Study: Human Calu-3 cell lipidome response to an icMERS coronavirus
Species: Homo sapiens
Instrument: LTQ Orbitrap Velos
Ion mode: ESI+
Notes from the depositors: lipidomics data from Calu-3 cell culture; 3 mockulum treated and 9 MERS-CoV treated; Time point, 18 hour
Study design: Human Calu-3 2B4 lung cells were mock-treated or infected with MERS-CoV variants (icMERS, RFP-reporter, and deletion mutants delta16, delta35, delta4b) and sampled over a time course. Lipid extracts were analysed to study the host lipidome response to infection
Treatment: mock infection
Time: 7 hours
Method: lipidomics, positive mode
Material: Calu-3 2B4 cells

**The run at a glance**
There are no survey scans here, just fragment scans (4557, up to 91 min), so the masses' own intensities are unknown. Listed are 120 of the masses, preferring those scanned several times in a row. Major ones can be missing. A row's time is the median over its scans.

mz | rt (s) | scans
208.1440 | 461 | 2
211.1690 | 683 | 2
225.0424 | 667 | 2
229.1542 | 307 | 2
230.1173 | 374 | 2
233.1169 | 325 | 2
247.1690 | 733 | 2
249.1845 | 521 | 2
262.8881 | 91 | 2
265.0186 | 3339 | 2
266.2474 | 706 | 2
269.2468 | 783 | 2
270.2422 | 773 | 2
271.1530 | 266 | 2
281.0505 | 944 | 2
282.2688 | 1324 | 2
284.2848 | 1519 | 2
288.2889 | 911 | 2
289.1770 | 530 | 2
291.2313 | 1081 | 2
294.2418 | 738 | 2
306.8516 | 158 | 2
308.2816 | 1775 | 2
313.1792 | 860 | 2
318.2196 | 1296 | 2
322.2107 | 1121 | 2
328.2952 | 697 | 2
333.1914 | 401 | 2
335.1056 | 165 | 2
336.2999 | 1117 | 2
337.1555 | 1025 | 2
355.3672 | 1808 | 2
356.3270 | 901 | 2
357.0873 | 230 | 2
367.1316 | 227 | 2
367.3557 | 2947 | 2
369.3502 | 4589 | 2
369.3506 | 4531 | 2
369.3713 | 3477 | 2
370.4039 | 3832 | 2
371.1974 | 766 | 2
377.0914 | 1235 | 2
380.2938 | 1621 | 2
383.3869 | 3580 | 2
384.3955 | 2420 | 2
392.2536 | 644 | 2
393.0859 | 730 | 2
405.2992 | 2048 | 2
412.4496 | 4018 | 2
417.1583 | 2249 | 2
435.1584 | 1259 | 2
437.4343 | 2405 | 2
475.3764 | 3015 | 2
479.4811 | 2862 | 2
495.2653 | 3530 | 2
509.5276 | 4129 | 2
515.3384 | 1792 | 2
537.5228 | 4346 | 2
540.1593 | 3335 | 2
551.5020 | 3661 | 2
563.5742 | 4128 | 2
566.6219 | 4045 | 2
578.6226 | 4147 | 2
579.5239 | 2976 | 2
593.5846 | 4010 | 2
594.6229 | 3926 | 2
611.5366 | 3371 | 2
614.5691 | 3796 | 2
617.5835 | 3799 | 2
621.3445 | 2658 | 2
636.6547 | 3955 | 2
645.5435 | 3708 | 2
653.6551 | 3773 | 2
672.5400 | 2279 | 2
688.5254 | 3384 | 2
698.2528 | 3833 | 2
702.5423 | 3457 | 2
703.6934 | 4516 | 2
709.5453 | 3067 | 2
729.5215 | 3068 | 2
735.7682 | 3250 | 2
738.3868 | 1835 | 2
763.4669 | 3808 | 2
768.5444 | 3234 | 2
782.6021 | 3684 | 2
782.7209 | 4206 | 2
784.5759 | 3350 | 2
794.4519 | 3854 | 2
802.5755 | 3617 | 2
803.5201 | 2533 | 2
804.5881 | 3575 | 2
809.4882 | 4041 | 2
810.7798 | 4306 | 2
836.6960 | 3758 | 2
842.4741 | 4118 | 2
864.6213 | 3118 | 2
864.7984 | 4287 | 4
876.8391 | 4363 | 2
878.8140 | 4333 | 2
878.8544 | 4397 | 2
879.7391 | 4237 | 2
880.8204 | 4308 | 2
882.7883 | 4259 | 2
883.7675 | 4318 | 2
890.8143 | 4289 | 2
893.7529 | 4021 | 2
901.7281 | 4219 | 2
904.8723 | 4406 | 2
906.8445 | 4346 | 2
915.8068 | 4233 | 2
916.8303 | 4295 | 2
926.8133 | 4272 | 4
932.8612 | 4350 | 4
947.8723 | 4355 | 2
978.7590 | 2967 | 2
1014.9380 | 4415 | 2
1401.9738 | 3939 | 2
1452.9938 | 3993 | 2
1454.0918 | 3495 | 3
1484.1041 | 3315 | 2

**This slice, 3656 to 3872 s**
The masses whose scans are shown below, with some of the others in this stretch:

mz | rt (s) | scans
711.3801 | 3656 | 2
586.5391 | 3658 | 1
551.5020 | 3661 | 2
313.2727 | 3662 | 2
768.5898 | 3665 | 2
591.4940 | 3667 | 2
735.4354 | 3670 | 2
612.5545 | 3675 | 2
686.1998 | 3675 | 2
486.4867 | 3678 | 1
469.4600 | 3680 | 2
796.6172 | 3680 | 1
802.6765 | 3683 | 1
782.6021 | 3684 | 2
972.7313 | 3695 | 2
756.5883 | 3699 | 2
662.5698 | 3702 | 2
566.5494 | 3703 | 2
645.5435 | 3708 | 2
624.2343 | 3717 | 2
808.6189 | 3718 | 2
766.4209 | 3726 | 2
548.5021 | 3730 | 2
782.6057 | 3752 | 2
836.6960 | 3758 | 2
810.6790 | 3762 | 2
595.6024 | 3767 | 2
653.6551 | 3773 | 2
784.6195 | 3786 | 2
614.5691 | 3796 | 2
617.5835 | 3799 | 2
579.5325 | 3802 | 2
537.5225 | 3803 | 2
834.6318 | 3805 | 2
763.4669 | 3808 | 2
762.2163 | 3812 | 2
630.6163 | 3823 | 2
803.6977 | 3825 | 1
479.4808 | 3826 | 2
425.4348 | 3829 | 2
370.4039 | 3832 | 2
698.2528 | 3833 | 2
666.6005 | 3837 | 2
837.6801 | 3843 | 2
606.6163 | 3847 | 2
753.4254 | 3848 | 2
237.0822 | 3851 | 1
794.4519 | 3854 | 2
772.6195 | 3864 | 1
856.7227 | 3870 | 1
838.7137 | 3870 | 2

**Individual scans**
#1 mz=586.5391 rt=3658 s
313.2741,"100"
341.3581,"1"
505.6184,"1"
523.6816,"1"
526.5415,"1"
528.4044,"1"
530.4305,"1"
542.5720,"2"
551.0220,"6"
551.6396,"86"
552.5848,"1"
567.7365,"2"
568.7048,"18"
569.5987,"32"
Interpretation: Best ion formula, uncertain: C35H72NO5+.

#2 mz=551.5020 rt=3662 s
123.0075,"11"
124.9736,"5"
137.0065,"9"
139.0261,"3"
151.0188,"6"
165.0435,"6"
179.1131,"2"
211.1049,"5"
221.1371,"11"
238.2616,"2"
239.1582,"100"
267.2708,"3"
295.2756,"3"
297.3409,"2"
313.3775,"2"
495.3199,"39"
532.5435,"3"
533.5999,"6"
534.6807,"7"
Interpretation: Best ion formula, uncertain: C35H67O4+. A better scan would help confirm this. Some main peaks are unassigned, so the spectrum may be mixed.

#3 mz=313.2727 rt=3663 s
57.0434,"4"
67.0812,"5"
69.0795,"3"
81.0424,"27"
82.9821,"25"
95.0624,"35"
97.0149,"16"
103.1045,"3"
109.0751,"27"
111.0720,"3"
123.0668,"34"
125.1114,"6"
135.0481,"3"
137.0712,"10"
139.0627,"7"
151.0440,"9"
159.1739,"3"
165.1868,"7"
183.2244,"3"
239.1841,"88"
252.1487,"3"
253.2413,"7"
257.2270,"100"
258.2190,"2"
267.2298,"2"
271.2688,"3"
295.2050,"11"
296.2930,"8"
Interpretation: Best ion formula, uncertain: C19H37O3+. Some main peaks are unassigned, so the spectrum may be mixed.

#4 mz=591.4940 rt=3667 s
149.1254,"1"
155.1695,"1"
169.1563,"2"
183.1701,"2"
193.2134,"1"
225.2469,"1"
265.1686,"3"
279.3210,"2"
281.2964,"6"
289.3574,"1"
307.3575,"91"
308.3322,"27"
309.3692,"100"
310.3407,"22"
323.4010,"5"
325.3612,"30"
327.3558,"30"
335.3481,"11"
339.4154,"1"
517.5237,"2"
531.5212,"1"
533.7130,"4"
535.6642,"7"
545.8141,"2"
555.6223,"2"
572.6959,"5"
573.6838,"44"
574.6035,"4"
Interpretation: The ion is C35H68NaO5+. A better scan would help confirm this. Some main peaks are unassigned, so the spectrum may be mixed.

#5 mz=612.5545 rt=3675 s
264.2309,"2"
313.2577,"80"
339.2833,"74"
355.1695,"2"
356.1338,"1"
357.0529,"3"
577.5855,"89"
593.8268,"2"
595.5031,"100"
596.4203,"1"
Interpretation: Best ion formula, uncertain: C37H74NO5+. Some main peaks are unassigned, so the spectrum may be mixed.

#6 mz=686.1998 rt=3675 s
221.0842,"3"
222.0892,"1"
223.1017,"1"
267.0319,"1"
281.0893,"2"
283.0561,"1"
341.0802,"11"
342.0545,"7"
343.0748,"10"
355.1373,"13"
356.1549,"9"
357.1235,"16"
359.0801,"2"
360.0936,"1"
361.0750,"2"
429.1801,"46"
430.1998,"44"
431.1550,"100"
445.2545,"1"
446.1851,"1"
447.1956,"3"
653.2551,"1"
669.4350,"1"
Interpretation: Reads as siloxane background ion. A better scan would help confirm this. Estimated probability 0.93.

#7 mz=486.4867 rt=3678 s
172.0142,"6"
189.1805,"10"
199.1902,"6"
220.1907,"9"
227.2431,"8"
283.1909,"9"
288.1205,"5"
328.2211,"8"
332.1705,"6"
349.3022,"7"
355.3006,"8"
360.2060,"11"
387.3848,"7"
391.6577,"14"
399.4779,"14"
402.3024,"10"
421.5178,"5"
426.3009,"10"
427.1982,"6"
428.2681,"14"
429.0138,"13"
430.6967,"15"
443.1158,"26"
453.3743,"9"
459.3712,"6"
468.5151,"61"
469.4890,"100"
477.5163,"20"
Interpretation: Best ion formula, uncertain: C30H64NO3+.

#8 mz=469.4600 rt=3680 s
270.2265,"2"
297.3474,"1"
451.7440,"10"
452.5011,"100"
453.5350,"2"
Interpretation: Best ion formula, uncertain: C30H61O3+. A better scan would help confirm this. Some main peaks are unassigned, so the spectrum may be mixed.

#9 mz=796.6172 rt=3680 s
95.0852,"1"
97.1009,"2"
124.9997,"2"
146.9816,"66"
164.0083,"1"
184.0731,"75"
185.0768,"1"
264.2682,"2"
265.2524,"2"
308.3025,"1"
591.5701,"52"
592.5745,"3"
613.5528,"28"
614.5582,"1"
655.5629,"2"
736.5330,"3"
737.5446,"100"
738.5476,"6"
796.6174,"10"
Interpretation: Precursor loses C3H9N to 737.5446. Peaks explained: 737.5446 C41H79NaO7P+, 146.9816 C2H5NaO4P+. Best ion formula, uncertain: C44H88NNaO7P+. Estimated probability 0.80.

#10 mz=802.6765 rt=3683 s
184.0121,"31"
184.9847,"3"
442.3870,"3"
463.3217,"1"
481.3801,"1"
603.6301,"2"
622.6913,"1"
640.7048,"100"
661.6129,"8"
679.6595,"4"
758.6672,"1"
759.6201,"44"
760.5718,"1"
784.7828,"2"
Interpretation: Best ion formula, uncertain: C46H92NO9+. A better scan would help confirm this.

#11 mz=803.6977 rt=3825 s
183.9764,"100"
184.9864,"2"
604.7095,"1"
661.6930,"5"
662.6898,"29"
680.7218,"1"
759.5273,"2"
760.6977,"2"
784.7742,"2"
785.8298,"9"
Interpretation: The ion is C46H96N2O6P+. A better scan would help confirm this.

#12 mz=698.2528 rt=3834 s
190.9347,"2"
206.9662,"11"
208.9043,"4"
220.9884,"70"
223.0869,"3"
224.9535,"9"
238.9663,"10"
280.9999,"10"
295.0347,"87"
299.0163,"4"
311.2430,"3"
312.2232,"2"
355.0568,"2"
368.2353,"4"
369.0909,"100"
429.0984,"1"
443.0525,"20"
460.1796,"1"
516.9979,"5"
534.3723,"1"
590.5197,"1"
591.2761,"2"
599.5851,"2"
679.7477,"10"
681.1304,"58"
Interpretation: Reads as siloxane background ion. A better scan would help confirm this. Estimated probability 0.93.

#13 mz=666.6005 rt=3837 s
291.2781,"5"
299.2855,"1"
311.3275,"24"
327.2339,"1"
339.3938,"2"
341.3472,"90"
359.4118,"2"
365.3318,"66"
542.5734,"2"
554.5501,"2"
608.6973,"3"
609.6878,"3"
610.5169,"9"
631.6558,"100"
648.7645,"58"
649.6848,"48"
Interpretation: Best ion formula, uncertain: C41H80NO5+. A better scan would help confirm this. Some main peaks are unassigned, so the spectrum may be mixed.

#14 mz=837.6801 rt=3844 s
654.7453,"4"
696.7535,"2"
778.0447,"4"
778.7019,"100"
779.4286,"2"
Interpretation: The ion is C47H95N2NaO6P+. A better scan would help confirm this.

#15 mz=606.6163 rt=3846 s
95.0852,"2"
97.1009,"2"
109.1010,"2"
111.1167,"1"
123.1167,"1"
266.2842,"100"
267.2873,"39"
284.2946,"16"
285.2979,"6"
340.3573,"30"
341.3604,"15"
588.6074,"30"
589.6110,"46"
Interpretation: Precursor loses H2O to 588.6074. Assigned product ions: 588.6074 C40H78NO+, 340.3573 C22H46NO+, 284.2946 C18H38NO+, 266.2842 C18H36N+. Ion C40H80NO2+, likely [M+H]+ of C40H79NO2; structure open. Estimated probability 0.89.

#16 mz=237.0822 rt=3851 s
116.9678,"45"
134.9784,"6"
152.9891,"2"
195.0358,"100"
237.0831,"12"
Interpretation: Reads as inorganic or metal-containing ion. Estimated probability 0.93.

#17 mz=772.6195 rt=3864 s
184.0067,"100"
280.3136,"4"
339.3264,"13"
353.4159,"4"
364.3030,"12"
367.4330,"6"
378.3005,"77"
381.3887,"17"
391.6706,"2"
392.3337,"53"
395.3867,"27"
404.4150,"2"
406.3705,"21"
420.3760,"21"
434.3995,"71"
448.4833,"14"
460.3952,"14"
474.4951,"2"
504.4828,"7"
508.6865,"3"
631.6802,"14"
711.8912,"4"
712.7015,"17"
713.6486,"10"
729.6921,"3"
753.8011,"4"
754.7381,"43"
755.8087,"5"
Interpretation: Best ion formula, uncertain: C44H87NO7P+. A better scan would help confirm this. Estimated probability 0.72.

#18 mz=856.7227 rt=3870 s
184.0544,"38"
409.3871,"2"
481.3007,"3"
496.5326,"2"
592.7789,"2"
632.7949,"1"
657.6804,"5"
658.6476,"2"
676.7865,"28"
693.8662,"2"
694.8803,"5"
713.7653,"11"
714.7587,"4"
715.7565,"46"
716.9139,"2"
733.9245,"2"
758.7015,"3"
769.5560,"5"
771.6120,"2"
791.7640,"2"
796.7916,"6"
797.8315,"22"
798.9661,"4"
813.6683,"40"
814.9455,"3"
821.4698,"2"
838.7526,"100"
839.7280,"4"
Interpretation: Best ion formula, uncertain: C50H98NO9+. A better scan would help confirm this. Some main peaks are unassigned, so the spectrum may be mixed.

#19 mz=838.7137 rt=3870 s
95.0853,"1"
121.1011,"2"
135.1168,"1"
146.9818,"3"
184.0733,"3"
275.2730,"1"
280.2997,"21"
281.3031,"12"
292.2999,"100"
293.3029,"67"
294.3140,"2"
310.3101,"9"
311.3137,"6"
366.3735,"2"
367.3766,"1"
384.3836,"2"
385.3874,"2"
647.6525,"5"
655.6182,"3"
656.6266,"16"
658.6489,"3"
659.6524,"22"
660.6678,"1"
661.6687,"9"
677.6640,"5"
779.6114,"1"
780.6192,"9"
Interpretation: Peaks explained: 310.3101 C20H40NO+, 292.2999 C20H38N+, 280.2997 C19H38N+. A weak lead: HexCer 44:2;O2, C50H95NO8, [M+H]+. Estimated probability 0.58.

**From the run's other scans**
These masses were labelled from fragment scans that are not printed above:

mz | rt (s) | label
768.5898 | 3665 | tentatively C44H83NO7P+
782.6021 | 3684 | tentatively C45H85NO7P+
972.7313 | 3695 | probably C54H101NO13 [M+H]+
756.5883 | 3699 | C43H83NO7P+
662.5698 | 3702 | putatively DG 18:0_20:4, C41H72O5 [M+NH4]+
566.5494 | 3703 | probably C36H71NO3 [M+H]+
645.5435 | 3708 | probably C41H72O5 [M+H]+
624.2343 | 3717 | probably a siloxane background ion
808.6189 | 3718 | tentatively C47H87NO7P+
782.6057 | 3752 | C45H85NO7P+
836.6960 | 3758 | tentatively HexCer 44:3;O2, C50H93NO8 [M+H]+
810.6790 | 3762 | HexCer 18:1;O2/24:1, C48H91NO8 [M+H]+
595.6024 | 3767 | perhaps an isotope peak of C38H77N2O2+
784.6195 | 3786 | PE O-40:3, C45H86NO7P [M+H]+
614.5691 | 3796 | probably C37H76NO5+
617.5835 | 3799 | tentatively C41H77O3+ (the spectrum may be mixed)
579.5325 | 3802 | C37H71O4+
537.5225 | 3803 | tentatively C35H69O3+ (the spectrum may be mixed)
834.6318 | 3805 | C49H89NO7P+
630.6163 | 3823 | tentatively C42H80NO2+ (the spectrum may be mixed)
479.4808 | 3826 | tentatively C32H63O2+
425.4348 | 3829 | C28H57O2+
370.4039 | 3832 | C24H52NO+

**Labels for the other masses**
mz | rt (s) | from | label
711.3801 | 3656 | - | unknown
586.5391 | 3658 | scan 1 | tentatively C35H72NO5+
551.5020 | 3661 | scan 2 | tentatively C35H67O4+ (the spectrum may be mixed)
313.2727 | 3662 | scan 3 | tentatively C19H37O3+ (the spectrum may be mixed)
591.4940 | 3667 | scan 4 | probably C35H68NaO5+ (the spectrum may be mixed)
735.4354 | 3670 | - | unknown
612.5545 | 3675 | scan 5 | tentatively C37H74NO5+ (the spectrum may be mixed)
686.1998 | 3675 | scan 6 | probably a siloxane background ion
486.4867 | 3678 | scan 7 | tentatively C30H64NO3+
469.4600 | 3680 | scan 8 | tentatively C30H61O3+ (the spectrum may be mixed)
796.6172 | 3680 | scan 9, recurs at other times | tentatively C44H88NNaO7P+ (perhaps background, or a peak's tail)
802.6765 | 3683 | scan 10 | tentatively C46H92NO9+
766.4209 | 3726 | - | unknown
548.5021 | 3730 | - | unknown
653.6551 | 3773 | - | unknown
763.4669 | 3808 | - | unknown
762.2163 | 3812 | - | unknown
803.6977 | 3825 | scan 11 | probably C46H96N2O6P+
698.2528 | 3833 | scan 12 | probably a siloxane background ion
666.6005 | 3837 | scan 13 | tentatively C41H80NO5+ (the spectrum may be mixed)
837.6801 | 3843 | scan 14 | probably C47H95N2NaO6P+
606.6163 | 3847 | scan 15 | probably C40H79NO2 [M+H]+
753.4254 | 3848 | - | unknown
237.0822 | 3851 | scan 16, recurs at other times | probably an inorganic or metal-containing ion (perhaps background, or a peak's tail)
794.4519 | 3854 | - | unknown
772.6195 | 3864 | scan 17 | tentatively C44H87NO7P+
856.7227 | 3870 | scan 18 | tentatively C50H98NO9+ (the spectrum may be mixed)
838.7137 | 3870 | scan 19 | tentatively HexCer 44:2;O2, C50H95NO8 [M+H]+